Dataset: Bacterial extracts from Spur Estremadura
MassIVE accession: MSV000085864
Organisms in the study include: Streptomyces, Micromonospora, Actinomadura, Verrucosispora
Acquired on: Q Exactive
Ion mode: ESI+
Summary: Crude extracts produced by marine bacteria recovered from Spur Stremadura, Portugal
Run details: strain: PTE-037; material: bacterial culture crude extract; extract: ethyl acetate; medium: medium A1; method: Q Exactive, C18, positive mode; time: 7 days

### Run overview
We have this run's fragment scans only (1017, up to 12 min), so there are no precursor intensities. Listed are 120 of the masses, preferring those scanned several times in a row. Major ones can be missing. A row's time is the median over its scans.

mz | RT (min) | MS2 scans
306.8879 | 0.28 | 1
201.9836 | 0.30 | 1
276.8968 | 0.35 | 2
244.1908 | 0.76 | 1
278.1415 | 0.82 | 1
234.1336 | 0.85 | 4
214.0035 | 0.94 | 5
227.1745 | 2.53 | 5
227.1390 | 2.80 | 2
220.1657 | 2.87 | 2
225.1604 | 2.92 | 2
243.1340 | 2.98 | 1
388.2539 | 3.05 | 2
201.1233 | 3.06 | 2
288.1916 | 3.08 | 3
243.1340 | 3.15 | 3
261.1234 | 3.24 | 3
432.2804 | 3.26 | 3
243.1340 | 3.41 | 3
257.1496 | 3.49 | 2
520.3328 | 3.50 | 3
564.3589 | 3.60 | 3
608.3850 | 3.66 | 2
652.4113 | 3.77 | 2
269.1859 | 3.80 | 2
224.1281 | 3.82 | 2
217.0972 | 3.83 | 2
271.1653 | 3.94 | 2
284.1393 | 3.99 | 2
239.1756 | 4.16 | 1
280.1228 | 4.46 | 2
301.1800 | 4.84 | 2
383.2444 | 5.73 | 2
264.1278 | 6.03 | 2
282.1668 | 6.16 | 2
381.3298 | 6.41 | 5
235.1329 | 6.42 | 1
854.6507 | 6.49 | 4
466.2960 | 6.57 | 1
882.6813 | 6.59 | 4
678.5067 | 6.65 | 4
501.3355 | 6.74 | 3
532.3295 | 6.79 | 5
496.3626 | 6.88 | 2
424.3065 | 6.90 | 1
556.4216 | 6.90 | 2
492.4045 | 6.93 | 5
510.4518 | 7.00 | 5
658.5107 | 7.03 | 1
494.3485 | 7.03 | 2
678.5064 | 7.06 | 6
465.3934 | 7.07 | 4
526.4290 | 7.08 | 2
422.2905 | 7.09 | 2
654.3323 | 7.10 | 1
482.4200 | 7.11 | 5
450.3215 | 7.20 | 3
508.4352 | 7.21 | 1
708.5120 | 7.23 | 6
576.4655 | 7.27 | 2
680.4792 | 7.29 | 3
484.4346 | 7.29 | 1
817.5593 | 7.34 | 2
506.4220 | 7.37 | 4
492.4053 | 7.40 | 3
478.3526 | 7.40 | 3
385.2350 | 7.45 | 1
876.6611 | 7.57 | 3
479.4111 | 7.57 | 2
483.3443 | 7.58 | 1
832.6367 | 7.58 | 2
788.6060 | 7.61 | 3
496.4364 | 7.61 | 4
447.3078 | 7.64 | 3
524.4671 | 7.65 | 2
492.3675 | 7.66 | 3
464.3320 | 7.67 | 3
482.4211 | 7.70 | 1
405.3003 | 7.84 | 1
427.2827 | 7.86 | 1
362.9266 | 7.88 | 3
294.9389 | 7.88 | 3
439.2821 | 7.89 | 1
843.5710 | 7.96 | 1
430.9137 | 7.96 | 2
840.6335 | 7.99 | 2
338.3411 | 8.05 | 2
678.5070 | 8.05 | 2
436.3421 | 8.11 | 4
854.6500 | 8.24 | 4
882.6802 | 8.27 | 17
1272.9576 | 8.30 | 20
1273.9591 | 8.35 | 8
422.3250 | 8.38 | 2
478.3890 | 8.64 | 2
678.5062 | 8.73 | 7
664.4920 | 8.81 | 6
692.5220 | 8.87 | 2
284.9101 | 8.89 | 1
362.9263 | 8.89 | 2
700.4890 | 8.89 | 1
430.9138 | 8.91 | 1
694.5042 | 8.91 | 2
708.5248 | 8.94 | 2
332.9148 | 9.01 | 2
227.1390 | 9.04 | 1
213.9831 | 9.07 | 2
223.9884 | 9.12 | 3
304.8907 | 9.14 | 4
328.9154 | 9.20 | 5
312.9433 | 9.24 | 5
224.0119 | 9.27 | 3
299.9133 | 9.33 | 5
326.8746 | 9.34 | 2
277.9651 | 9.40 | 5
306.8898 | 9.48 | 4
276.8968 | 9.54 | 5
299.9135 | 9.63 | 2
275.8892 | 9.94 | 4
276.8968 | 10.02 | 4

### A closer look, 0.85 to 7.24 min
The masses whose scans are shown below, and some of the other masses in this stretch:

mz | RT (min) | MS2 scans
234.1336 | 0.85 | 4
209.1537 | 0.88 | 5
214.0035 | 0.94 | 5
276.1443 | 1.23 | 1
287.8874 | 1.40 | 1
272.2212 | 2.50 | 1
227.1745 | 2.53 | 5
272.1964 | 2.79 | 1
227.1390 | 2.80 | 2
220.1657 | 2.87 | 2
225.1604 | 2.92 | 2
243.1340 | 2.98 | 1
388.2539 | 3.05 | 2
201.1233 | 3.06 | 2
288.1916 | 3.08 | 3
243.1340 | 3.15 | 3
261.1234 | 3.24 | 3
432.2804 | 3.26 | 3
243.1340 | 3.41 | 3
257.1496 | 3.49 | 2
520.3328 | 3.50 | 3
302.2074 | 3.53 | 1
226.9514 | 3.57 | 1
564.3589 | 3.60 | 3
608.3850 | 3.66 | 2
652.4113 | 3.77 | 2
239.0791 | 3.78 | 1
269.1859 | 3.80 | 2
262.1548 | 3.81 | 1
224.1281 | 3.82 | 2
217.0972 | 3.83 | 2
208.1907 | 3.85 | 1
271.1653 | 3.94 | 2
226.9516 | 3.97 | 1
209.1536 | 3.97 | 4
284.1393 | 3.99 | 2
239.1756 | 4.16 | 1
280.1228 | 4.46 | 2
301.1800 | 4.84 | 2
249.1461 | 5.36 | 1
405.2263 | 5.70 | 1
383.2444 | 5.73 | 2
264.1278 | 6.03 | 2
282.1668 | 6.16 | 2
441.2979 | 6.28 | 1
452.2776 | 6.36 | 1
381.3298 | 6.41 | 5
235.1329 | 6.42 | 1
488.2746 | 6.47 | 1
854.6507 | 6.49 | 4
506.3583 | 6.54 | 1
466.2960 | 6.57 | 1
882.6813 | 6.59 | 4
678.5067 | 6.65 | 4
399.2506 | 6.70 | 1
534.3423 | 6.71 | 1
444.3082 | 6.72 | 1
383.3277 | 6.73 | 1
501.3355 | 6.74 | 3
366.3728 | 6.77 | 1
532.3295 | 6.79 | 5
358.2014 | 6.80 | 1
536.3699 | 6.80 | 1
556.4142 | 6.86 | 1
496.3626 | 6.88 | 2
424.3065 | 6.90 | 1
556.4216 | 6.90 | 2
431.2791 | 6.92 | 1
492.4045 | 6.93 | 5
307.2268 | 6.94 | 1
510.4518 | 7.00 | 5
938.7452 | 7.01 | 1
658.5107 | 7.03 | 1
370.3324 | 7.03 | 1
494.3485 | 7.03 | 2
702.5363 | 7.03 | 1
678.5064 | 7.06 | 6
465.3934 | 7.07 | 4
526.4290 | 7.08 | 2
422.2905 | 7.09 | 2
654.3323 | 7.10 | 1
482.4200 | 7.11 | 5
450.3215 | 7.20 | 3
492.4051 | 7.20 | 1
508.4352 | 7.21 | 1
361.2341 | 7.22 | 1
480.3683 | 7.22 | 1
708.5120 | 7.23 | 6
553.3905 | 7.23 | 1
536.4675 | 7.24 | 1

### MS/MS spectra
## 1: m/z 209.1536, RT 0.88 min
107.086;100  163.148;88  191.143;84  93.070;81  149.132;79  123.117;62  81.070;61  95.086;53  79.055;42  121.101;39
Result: Composition C13H21O2+; not identified further. Confidence 1.00.
Peaks:
  191.143: C13H19O+ (H2O lost)
  163.148: C12H19+ (CH2O2 lost)
  149.132: C11H17+ (C2H4O2 lost)
  123.117: C9H15+ (C4H6O2 lost)
  121.101: C9H13+ (C4H8O2 lost)
  107.086: C8H11+ (C5H10O2 lost)
  95.086: C7H11+ (C6H10O2 lost)
  93.070: C7H9+ (C6H12O2 lost)
  81.070: C6H9+ (C7H12O2 lost)
  79.055: C6H7+ (C7H14O2 lost)

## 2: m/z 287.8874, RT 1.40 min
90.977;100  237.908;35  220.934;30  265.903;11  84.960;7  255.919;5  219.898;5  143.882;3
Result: Likely inorganic or metal-containing ion. Confidence 0.80.

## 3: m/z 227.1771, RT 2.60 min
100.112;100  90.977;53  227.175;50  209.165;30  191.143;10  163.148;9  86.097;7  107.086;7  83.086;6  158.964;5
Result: Low-mass fragments fit 163.148 C12H19+, 107.086 C8H11+, 100.112 C6H14N+, 86.097 C5H12N+, 83.086 C6H11+. No formula scored well. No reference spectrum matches.

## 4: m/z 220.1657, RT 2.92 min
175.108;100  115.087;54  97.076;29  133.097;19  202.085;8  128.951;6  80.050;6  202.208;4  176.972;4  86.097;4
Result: Composition C9H22N3O3+; not identified further. Confidence 1.00.
Peaks:
  175.108: C7H15N2O3+ (C2H7N lost)
  133.097: C5H13N2O2+ (C4H9NO lost)
  115.087: C5H11N2O+ (C4H11NO2 lost)
  97.076: C5H9N2+
  80.050: C5H6N+

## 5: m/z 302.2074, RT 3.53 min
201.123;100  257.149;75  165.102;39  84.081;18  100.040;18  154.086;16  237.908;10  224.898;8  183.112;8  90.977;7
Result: Ion C14H28N3O4+, likely [M+H]+ of C14H27N3O4; structure open. Confidence 0.78.
Peaks:
  257.149: C12H21N2O4+ (C2H7N lost)
  201.123: C9H17N2O3+ (C5H11NO lost)
  183.112: C9H15N2O2+ (C5H13NO2 lost)
  165.102: C9H13N2O+
  154.086: C8H12NO2+ (C6H16N2O2 lost)
  100.040: C4H6NO2+
  84.081: C5H10N+

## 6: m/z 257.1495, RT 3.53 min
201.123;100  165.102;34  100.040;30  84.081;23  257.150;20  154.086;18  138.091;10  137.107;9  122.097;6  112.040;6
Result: Composition C12H21N2O4+; not identified further. Confidence 0.99.
Peaks:
  257.150: precursor
  201.123: C9H17N2O3+ (C3H4O lost)
  165.102: C9H13N2O+ (C3H8O3 lost)
  154.086: C8H12NO2+ (C4H9NO2 lost)
  138.091: C8H12NO+ (C4H9NO3 lost)
  137.107: C8H13N2+ (C4H8O4 lost)
  122.097: C8H12N+ (C4H9NO4 lost)
  112.040: C5H6NO2+ (C7H15NO2 lost)
  100.040: C4H6NO2+ (C8H15NO2 lost)
  84.081: C5H10N+ (C7H11NO4 lost)

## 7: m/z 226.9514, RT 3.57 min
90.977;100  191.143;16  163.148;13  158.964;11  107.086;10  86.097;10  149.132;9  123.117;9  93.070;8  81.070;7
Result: Likely salt cluster ion. A better scan would help confirm this. Confidence 0.95.

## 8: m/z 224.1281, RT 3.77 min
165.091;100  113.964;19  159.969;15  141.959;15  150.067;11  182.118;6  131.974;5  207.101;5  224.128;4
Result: Composition C12H18NO3+; not identified further. Confidence 1.00. Likely class: Benzene and substituted derivatives.
Peaks:
  224.128: precursor
  207.101: C12H15O3+ (NH3 lost)
  182.118: C10H16NO2+ (C2H2O lost)
  165.091: C10H13O2+ (C2H5NO lost)
  150.067: C9H10O2+•

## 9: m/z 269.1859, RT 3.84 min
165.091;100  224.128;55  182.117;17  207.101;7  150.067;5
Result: Ion C14H25N2O3+; neutral C14H24N2O3, RDBE 4; structure open.
Peaks:
  224.128: C12H18NO3+ (C2H7N lost)
  182.117: C10H16NO2+ (C4H9NO lost)
  165.091: C10H13O2+ (C4H12N2O lost)

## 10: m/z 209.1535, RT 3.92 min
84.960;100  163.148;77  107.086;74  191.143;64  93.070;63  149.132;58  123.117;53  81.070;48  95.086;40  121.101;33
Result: Composition C13H21O2+; not identified further. Confidence 1.00.
Peaks:
  191.143: C13H19O+ (H2O lost)
  163.148: C12H19+ (CH2O2 lost)
  149.132: C11H17+ (C2H4O2 lost)
  123.117: C9H15+ (C4H6O2 lost)
  121.101: C9H13+ (C4H8O2 lost)
  107.086: C8H11+ (C5H10O2 lost)
  95.086: C7H11+ (C6H10O2 lost)
  93.070: C7H9+ (C6H12O2 lost)
  81.070: C6H9+ (C7H12O2 lost)

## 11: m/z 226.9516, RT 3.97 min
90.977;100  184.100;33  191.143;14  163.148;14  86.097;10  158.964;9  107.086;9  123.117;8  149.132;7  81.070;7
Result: Likely salt cluster ion. A better scan would help confirm this. Confidence 0.95.

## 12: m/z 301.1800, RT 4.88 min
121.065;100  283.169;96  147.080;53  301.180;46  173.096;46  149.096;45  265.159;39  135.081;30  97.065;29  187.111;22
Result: Ion C19H25O3+, likely [M+H]+ of C19H24O3; structure open. Confidence 0.98. Likely class: Steroids and steroid derivatives.
Peaks:
  301.180: precursor
  283.169: C19H23O2+ (H2O lost)
  265.159: C19H21O+ (2 H2O lost)
  187.111: C13H15O+ (C6H10O2 lost)
  173.096: C12H13O+ (C7H12O2 lost)
  149.096: C10H13O+ (C9H12O2 lost)
  147.080: C10H11O+ (C9H14O2 lost)
  135.081: C9H11O+ (C10H14O2 lost)
  121.065: C8H9O+ (C11H16O2 lost)
  97.065: C6H9O+
Chance of each structure for C19H24O3 [M+H]+:
  0.15 CC12C=CC(=O)C=C1CCC1C2C(O)CC2(C)C(=O)CCC12
  0.04 CC12C=CC(=O)CC1=CC(O)C1C2CCC2(C)C(=O)CCC12
  0.03 CC12C=CC(=O)C=C1CCC1C2CC(O)C2(C)C(=O)CCC12
  0.03 14-Hydroxyandrosta-1,4-diene-3,17-dione, CC12C=CC(=O)C=C1CCC1C2CCC2(C)C(=O)CCC12O
  0.75 not listed

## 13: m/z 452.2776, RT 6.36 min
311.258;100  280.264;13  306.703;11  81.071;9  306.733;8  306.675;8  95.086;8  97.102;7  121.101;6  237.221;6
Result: Level 3: LPE 16:1 | C21H42NO7P | [M+H]+.
Peaks:
  311.258: C19H35O3+ (C2H8NO4P lost)
  280.264: C18H34NO+ (C3H9O6P lost)
  237.221: C16H29O+
  121.101: C9H13+
  97.102: C7H13+
  95.086: C7H11+
  81.071: C6H9+

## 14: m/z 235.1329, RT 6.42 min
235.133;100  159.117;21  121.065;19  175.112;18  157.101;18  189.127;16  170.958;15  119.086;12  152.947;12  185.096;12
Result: Composition C14H19O3+; not identified further. Confidence 1.00.
Peaks:
  235.133: precursor
  189.127: C13H17O+ (CH2O2 lost)
  185.096: C13H13O+
  175.112: C12H15O+ (C2H4O2 lost)
  159.117: C12H15+ (C2H4O3 lost)
  157.101: C12H13+ (C2H6O3 lost)
  121.065: C8H9O+ (C6H10O2 lost)
  119.086: C9H11+ (C5H8O3 lost)

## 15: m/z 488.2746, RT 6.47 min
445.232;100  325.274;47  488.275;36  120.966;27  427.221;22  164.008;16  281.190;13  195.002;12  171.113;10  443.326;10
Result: Ion C22H44NNaO7P+, likely [M+Na]+ of C22H44NO7P; structure open. Confidence 0.96.
Peaks:
  488.275: precursor
  445.232: C20H39NaO7P+ (C2H5N lost)
  427.221: C20H37NaO6P+ (C2H7NO lost)
  325.274: C20H37O3+ (C2H7NNaO4P lost)
  281.190: C20H25O+
  195.002: C3H9NaO6P+
  164.008: C2H8NNaO4P+

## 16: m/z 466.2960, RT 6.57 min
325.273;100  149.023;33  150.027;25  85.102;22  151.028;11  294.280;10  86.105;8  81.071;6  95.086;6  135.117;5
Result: Low-mass fragments fit 135.117 C10H15+, 95.086 C7H11+, 85.102 C6H13+. Tentative formulas, best first: C29H40NO4+ 0.34. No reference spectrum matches.

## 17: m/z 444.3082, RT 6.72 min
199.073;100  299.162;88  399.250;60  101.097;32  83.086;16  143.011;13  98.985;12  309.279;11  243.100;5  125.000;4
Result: Ion C20H47NO7P+, likely [M+NH4]+ of C20H43O7P; structure open. Confidence 0.84.
Peaks:
  399.250: C18H40O7P+ (C2H7N lost)
  299.162: C12H28O6P+ (C8H19NO lost)
  243.100: C8H20O6P+
  199.073: C6H16O5P+
  143.011: C2H8O5P+
  101.097: C6H13O+
  98.985: H4O4P+
  83.086: C6H11+
Chance of each structure for C20H43O7P [M+NH4]+:
  0.10 CCCCCCOCCOP(=O)(OCCOCCCC)OCCOCCCC (in silico)
  0.90 not listed

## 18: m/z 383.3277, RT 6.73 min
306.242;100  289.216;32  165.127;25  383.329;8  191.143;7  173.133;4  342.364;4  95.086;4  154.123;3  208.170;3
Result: Low-mass fragments fit 165.127 C11H17O+. Tentative formulas, best first: C22H43N2O3+ 0.34. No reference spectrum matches.

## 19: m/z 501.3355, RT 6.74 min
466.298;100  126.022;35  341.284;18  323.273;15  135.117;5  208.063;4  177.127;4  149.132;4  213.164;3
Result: [M+NH4]+ of C26H45NO5S: Taurolithocholic acid, CC(CCC(=O)NCCS(=O)(=O)O)C1CCC2C3CCC4CC(O)CCC4(C)C3CCC12C, or an isomer much like it. Confidence 0.93.
Peaks:
  466.298: C26H44NO4S+ (H2O + NH3 lost)
  341.284: C24H37O+
  323.273: C24H35+
  135.117: C10H15+
  126.022: C2H8NO3S+
Chance of each structure for C26H45NO5S [M+NH4]+:
  0.42 Taurolithocholic acid, CC(CCC(=O)NCCS(=O)(=O)O)C1CCC2C3CCC4CC(O)CCC4(C)C3CCC12C
  0.03 CC(CCC(=O)NCCS(=O)(=O)O)C1CCC2C3CCC4CC(O)CCC4(C)C3CC(C)C12
  0.55 not listed

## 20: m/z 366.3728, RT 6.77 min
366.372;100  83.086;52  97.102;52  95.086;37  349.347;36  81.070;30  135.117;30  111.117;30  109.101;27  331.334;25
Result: Ion C24H48NO+, likely [M+H]+ of C24H47NO; structure open. Confidence 0.92.
Peaks:
  366.372: precursor
  349.347: C24H45O+ (NH3 lost)
  135.117: C10H15+
  111.117: C8H15+
  109.101: C8H13+
  97.102: C7H13+
  95.086: C7H11+
  83.086: C6H11+
  81.070: C6H9+

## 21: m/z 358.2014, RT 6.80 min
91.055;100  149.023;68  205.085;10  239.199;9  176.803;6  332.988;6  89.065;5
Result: Ion C21H28NO4+, likely [M+NH4]+ of C21H24O4; structure open. Confidence 0.98.
Peaks:
  205.085: C12H13O3+ (C9H15NO lost)
  149.023: C8H5O3+
  91.055: C7H7+
Chance of each structure for C21H24O4 [M+NH4]+:
  0.11 1-O-butyl 2-O-(1-phenylpropyl) benzene-1,2-dicarboxylate, CCCCOC(=O)c1ccccc1C(=O)OC(CC)c1ccccc1
  0.06 1-O-butyl 2-O-(3-phenylpropyl) benzene-1,2-dicarboxylate, CCCCOC(=O)c1ccccc1C(=O)OCCCc1ccccc1
  0.03 1-O-butyl 3-O-(3-phenylpropyl) benzene-1,3-dicarboxylate, CCCCOC(=O)c1cccc(C(=O)OCCCc2ccccc2)c1
  0.80 not listed

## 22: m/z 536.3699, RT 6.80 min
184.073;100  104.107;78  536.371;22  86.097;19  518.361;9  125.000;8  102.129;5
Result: lysophosphatidylcholine; LPC 19:1; C27H54NO7P; [M+H]+.
Peaks:
  536.371: precursor
  518.361: C27H53NO6P+ (H2O lost)
  184.073: C5H15NO4P+
  125.000: C2H6O4P+
  104.107: C5H14NO+
  102.129: C6H16N+
  86.097: C5H12N+

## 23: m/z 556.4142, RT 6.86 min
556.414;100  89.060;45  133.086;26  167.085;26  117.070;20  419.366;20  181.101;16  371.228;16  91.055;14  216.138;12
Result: Low-mass fragments fit 133.086 C6H13O3+, 117.070 C9H9+, 91.055 C7H7+, 89.060 C4H9O2+. No formula scored well. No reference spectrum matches.

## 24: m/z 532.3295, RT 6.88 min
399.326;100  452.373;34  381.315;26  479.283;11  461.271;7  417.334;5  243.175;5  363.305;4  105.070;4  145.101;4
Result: Composition C27H50NO7S+; not identified further.

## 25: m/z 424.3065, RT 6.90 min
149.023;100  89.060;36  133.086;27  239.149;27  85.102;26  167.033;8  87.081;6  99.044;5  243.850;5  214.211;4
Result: Ion C24H42NO5+, likely [M+NH4]+ of C24H38O5; structure open. Confidence 0.72.
Peaks:
  149.023: C8H5O3+
  99.044: C5H7O2+
  87.081: C5H11O+
  85.102: C6H13+

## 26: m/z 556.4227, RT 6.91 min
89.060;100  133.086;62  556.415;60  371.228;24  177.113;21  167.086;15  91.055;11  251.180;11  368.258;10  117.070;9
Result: Low-mass fragments fit 167.086 C13H11+, 133.086 C6H13O3+, 117.070 C9H9+, 89.060 C4H9O2+. No formula scored well. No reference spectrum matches.

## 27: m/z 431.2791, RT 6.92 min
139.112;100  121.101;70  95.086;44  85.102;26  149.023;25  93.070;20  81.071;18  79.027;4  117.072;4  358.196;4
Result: C26H39O5+ fits the precursor's mass; [M+H]+ of C26H38O5. Structure not assigned.
Peaks:
  149.023: C8H5O3+
  139.112: C9H15O+
  121.101: C9H13+
  95.086: C7H11+
  93.070: C7H9+
  85.102: C6H13+
  81.071: C6H9+

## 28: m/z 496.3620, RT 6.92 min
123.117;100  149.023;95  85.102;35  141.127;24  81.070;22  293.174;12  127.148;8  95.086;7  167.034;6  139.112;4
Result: Tentative composition C28H50NO6+. A better scan would help confirm this. Confidence 0.58.
Peaks:
  167.034: C8H7O4+
  149.023: C8H5O3+
  141.127: C9H17O+
  139.112: C9H15O+
  127.148: C9H19+
  123.117: C9H15+
  95.086: C7H11+
  85.102: C6H13+
  81.070: C6H9+

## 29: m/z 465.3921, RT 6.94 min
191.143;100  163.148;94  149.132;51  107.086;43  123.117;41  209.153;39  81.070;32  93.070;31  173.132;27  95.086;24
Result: Tentative composition C29H53O4+. Confidence 0.77.
Peaks:
  209.153: C13H21O2+
  191.143: C13H19O+
  173.132: C13H17+
  163.148: C12H19+
  149.132: C11H17+
  123.117: C9H15+
  107.086: C8H11+
  95.086: C7H11+
  93.070: C7H9+
  81.070: C6H9+

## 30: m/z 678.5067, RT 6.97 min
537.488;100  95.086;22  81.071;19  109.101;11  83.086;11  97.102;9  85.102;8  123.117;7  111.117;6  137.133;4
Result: Fragments are those of a phosphatidylethanolamine. Mass fits PE 31:0, C36H72NO8P, as [M+H]+. Sum composition; the individual chains are not resolved.
Peaks:
  537.488: C34H65O4+ (C2H8NO4P lost)
  137.133: C10H17+
  123.117: C9H15+
  111.117: C8H15+
  109.101: C8H13+
  97.102: C7H13+
  95.086: C7H11+
  85.102: C6H13+
  83.086: C6H11+
  81.071: C6H9+

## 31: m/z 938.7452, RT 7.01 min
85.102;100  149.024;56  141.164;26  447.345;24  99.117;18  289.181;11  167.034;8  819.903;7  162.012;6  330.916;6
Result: Tentative composition C58H100NO8+. Another ion of the same compound would help confirm this. Confidence 0.83.
Peaks:
  289.181: C18H25O3+
  167.034: C8H7O4+
  149.024: C8H5O3+
  141.164: C10H21+
  99.117: C7H15+
  85.102: C6H13+

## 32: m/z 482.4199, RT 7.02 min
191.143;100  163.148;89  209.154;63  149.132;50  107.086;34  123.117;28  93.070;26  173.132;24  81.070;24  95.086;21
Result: Composition C29H56NO4+; not identified further. Confidence 0.92.
Peaks:
  209.154: C13H21O2+
  191.143: C13H19O+
  173.132: C13H17+
  163.148: C12H19+
  149.132: C11H17+
  123.117: C9H15+
  107.086: C8H11+
  95.086: C7H11+
  93.070: C7H9+
  81.070: C6H9+

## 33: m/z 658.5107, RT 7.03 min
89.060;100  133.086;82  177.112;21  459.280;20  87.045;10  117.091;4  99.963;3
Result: Ion C33H72NO11+, likely [M+NH4]+ of C33H68O11; structure open. Confidence 0.78. Likely class: Organooxygen compounds.
Peaks:
  459.280: C20H43O11+ (C13H29N lost)
  177.112: C8H17O4+
  133.086: C6H13O3+
  89.060: C4H9O2+
  87.045: C4H7O2+
Chance of each structure for C33H68O11 [M+NH4]+:
  0.23 C13-Alcohol-10-ethoxylate, CCCCCCCCCCCCCOCCOCCOCCOCCOCCOCCOCCOCCOCCOCCO
  0.20 CCCCCCCCCCCC(C)OCCOCCOCCOCCOCCOCCOCCOCCOCCOCCO
  0.05 CC(C)CCCCCCCCCCOCCOCCOCCOCCOCCOCCOCCOCCOCCOCCO
  0.52 not listed

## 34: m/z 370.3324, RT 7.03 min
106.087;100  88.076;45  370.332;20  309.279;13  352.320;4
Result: Likely the lipid FA 18:1 amide of diethanolamine (C22H43NO3, [M+H]+). Confidence 0.77.
Peaks:
  370.332: precursor
  309.279: C20H37O2+ (C2H7NO lost)
  106.087: C4H12NO2+
  88.076: C4H10NO+

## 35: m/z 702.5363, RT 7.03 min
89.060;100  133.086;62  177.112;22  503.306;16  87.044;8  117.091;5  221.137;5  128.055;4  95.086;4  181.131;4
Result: Tentative composition C35H76NO12+. Confidence 0.58.
Peaks:
  503.306: C22H47O12+ (C13H29N lost)
  177.112: C8H17O4+
  133.086: C6H13O3+
  117.091: C6H13O2+
  95.086: C7H11+
  89.060: C4H9O2+
  87.044: C4H7O2+
Chance of each structure for C35H72O12 [M+NH4]+:
  0.41 CCCCCCCCCCCCCOCCOCCOCCOCCOCCOCCOCCOCCOCCOCCOCCO
  0.59 not listed

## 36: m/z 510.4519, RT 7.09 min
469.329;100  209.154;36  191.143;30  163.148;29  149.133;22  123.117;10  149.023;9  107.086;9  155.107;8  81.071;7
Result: Ion C31H60NO4+, likely [M+NH4]+ of C31H56O4; structure open. Confidence 0.77.
Peaks:
  209.154: C13H21O2+
  191.143: C13H19O+
  163.148: C12H19+
  155.107: C9H15O2+
  149.133: C11H17+
  123.117: C9H15+
  107.086: C8H11+
  81.071: C6H9+

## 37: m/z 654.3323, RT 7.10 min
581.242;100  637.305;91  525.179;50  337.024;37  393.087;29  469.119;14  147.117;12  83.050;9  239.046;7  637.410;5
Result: Tentatively CC(C)(C)c1ccc(OP2(=O)OCC3(CO2)COP(=O)(Oc2ccc(C(C)(C)C)cc2C(C)(C)C)OC3)c(C(C)(C)C)c1 (C33H50O8P2, [M+NH4]+). Confidence 0.66. Likely class: Organic phosphoric acids and derivatives.
Peaks:
  637.305: C33H51O8P2+ (NH3 lost)
  581.242: C29H43O8P2+ (C4H11N lost)
  525.179: C25H35O8P2+ (C8H19N lost)
  469.119: C21H27O8P2+ (C12H27N lost)
  393.087: C15H23O8P2+
  337.024: C11H15O8P2+
  239.046: C4H17O7P2+
  147.117: C11H15+
  83.050: C5H7O+
Chance of each structure for C33H50O8P2 [M+NH4]+:
  0.66 CC(C)(C)c1ccc(OP2(=O)OCC3(CO2)COP(=O)(Oc2ccc(C(C)(C)C)cc2C(C)(C)C)OC3)c(C(C)(C)C)c1
  0.34 not listed

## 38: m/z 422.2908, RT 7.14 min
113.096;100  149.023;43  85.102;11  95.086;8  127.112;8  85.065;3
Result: Tentative composition C24H40NO5+. A better scan would help confirm this. Confidence 0.80.
Peaks:
  149.023: C8H5O3+
  127.112: C8H15O+
  113.096: C7H13O+
  95.086: C7H11+
  85.102: C6H13+

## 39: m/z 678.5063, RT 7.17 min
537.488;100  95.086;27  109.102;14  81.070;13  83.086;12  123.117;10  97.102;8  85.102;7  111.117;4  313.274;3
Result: Fragments are those of a phosphatidylethanolamine. Mass fits PE 31:0, C36H72NO8P, as [M+H]+.
Peaks:
  537.488: C34H65O4+ (C2H8NO4P lost)
  123.117: C9H15+
  109.102: C8H13+
  97.102: C7H13+
  95.086: C7H11+
  85.102: C6H13+
  83.086: C6H11+
  81.070: C6H9+

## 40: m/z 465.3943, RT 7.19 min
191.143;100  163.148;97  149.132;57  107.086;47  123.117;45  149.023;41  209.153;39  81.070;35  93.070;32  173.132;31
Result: Tentative composition C29H53O4+. Confidence 0.77.
Peaks:
  209.153: C13H21O2+
  191.143: C13H19O+
  173.132: C13H17+
  163.148: C12H19+
  149.132: C11H17+
  123.117: C9H15+
  107.086: C8H11+
  93.070: C7H9+
  81.070: C6H9+

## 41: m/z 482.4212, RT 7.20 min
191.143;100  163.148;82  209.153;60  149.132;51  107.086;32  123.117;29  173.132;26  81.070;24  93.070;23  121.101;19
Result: Ion C29H56NO4+, likely [M+NH4]+ of C29H52O4; structure open. Confidence 0.92.
Peaks:
  209.153: C13H21O2+
  191.143: C13H19O+
  173.132: C13H17+
  163.148: C12H19+
  149.132: C11H17+
  123.117: C9H15+
  121.101: C9H13+
  107.086: C8H11+
  93.070: C7H9+
  81.070: C6H9+

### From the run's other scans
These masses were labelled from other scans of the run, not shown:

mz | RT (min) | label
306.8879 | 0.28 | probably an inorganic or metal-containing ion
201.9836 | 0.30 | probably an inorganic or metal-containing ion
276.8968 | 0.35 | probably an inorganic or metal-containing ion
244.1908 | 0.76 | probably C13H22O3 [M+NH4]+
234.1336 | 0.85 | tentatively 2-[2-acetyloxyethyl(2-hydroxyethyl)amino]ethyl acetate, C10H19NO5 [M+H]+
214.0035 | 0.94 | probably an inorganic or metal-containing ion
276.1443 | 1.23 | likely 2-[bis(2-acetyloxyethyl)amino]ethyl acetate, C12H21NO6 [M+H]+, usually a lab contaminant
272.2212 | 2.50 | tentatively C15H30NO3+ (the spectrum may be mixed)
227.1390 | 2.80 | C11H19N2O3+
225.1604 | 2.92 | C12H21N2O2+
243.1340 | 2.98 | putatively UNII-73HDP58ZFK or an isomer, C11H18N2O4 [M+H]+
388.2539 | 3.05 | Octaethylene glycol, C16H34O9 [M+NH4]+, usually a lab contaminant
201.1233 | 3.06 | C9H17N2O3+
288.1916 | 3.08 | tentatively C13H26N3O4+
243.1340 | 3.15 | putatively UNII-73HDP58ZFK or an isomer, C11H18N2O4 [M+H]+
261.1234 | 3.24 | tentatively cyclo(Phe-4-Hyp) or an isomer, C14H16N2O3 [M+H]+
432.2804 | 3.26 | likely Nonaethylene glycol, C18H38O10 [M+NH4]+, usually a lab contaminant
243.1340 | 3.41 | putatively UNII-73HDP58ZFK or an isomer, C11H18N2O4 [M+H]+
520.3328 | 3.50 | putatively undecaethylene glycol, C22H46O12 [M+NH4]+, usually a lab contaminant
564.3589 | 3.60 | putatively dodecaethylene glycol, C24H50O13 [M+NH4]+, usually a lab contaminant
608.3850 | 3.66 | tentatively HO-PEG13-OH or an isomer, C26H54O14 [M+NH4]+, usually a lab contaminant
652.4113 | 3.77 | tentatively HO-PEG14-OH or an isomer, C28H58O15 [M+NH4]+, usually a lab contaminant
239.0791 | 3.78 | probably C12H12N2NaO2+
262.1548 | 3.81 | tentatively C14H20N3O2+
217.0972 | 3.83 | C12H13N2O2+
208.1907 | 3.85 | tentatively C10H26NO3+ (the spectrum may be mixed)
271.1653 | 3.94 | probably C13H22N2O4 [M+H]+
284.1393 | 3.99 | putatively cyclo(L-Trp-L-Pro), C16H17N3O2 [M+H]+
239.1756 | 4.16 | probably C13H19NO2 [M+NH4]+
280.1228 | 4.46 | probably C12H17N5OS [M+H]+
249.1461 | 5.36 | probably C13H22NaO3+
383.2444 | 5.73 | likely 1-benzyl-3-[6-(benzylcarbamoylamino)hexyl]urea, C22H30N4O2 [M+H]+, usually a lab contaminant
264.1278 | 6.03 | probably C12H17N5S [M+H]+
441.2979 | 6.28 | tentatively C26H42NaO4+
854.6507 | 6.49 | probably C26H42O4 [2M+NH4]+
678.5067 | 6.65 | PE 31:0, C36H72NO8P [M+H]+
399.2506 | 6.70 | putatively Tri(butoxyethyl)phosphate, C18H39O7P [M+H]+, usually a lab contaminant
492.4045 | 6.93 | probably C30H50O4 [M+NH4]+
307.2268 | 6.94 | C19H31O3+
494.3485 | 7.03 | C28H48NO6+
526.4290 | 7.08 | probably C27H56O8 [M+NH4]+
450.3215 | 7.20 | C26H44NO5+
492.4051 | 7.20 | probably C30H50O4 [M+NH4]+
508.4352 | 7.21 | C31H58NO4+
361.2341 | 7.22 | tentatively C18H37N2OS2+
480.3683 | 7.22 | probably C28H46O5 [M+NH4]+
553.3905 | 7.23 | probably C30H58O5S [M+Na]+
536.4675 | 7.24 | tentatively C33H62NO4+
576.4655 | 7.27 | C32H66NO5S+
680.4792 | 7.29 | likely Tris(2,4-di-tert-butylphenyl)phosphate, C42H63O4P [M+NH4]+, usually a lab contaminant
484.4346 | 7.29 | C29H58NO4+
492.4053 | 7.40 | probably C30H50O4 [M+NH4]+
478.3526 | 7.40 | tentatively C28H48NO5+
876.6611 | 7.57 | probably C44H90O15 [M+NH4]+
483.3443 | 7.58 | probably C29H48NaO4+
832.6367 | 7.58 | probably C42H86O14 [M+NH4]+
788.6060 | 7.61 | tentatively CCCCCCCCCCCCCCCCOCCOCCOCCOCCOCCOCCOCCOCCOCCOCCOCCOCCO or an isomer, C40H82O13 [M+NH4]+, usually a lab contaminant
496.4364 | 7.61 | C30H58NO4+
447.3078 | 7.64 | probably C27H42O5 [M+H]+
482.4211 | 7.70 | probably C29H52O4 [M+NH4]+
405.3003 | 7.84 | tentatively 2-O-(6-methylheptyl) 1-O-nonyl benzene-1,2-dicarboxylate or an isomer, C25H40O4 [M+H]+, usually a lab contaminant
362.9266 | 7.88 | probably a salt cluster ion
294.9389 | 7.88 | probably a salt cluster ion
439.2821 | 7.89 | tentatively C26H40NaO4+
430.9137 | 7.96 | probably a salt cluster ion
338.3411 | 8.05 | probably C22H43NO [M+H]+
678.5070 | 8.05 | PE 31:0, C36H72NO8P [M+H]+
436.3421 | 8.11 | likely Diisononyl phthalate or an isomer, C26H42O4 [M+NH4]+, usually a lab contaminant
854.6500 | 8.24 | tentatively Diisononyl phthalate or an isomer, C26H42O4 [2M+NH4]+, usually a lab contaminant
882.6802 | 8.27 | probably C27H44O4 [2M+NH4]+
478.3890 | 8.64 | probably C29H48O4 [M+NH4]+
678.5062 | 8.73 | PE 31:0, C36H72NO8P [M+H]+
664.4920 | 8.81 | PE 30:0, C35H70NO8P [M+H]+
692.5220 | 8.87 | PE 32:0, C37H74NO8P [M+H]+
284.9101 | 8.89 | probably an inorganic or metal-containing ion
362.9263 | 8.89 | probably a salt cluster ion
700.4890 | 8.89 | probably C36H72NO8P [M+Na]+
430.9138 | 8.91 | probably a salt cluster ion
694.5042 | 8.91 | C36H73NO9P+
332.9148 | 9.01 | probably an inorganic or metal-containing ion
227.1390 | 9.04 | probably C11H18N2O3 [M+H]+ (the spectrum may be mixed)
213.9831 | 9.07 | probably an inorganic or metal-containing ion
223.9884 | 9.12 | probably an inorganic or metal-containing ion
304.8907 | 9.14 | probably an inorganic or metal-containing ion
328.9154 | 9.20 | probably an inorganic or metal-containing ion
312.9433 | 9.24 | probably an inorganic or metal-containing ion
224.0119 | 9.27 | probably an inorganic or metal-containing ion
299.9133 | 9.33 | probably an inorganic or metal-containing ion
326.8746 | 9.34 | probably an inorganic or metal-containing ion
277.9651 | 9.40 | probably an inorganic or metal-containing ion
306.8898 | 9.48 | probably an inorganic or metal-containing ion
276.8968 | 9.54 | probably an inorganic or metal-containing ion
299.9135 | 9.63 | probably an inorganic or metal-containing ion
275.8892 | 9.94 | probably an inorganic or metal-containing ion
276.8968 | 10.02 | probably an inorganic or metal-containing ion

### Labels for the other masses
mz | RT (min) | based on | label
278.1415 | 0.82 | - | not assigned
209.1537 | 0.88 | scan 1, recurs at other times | C13H21O2+ (perhaps background, or a peak's tail)
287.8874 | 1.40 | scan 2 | probably an inorganic or metal-containing ion
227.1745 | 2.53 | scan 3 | not assigned
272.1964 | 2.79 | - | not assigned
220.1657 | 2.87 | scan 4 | C9H22N3O3+
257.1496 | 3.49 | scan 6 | C12H21N2O4+
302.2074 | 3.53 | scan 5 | probably C14H27N3O4 [M+H]+
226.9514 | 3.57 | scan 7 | probably a salt cluster ion
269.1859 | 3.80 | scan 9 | C14H25N2O3+
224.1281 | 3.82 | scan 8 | C12H18NO3+
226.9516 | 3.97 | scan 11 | probably a salt cluster ion
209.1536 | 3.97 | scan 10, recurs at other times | C13H21O2+ (perhaps background, or a peak's tail)
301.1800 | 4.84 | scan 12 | probably C19H24O3 [M+H]+
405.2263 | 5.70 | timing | probably [M+Na]+ of the molecule that gives 383.2444 (C22H30N4O2), usually a lab contaminant
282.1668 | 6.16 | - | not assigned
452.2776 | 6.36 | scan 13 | LPE 16:1, C21H42NO7P [M+H]+
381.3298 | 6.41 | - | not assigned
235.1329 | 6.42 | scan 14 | C14H19O3+
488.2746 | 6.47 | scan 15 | probably C22H44NO7P [M+Na]+
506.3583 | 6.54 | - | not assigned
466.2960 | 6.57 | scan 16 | not assigned
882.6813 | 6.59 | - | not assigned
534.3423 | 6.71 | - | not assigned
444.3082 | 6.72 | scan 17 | probably C20H43O7P [M+NH4]+
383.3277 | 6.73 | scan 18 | not assigned
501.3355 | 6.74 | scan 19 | Taurolithocholic acid or an isomer, C26H45NO5S [M+NH4]+
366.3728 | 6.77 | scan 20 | probably C24H47NO [M+H]+
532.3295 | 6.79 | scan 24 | probably C27H50NO7S+
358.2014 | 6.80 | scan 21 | probably C21H24O4 [M+NH4]+
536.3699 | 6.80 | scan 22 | LPC 19:1, C27H54NO7P [M+H]+
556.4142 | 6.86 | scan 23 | not assigned
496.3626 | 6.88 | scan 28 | tentatively C28H50NO6+
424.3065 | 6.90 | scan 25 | probably C24H38O5 [M+NH4]+
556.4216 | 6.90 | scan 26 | not assigned
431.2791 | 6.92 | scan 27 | probably C26H38O5 [M+H]+
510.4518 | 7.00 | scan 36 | probably C31H56O4 [M+NH4]+
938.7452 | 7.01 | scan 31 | tentatively C58H100NO8+
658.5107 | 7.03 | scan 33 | probably C33H68O11 [M+NH4]+
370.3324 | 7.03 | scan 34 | likely FA 18:1 amide of diethanolamine, C22H43NO3 [M+H]+, usually a lab contaminant
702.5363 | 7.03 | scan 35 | tentatively C35H76NO12+
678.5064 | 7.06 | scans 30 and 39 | PE 31:0, C36H72NO8P [M+H]+
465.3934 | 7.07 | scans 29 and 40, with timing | probably [M+H]+ of the molecule that gives 482.4200 (C29H52O4)
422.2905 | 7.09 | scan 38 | tentatively C24H40NO5+
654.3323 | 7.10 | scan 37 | tentatively CC(C)(C)c1ccc(OP2(=O)OCC3(CO2)COP(=O)(Oc2ccc(C(C)(C)C)cc2C(C)(C)C)OC3)c(C(C)(C)C)c1, C33H50O8P2 [M+NH4]+, usually a lab contaminant
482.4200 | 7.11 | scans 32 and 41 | probably C29H52O4 [M+NH4]+
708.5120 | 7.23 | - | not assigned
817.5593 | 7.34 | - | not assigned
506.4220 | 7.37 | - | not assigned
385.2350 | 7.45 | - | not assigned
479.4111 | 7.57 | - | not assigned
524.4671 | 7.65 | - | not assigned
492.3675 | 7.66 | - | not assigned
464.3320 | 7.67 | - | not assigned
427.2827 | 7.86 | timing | probably [M+Na]+ of the molecule that gives 405.3003 (C25H40O4), usually a lab contaminant
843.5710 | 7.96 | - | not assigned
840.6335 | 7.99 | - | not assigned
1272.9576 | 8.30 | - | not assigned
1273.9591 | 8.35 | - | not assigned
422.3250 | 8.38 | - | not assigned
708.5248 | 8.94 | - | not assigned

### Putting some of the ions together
- At 5.73 min, 2 masses probably come from one molecule, likely 1-benzyl-3-[6-(benzylcarbamoylamino)hexyl]urea (C22H30N4O2), usually a lab contaminant: 383.2444 [M+H]+ and 405.2263 [M+Na]+.
- At 7.11 min, 2 masses probably come from one molecule, C29H52O4: 482.4200 [M+NH4]+ and 465.3934 [M+H]+.
- At 7.84 min, 2 masses probably come from one molecule, tentatively 2-O-(6-methylheptyl) 1-O-nonyl benzene-1,2-dicarboxylate or an isomer (C25H40O4), usually a lab contaminant: 405.3003 [M+H]+ and 427.2827 [M+Na]+.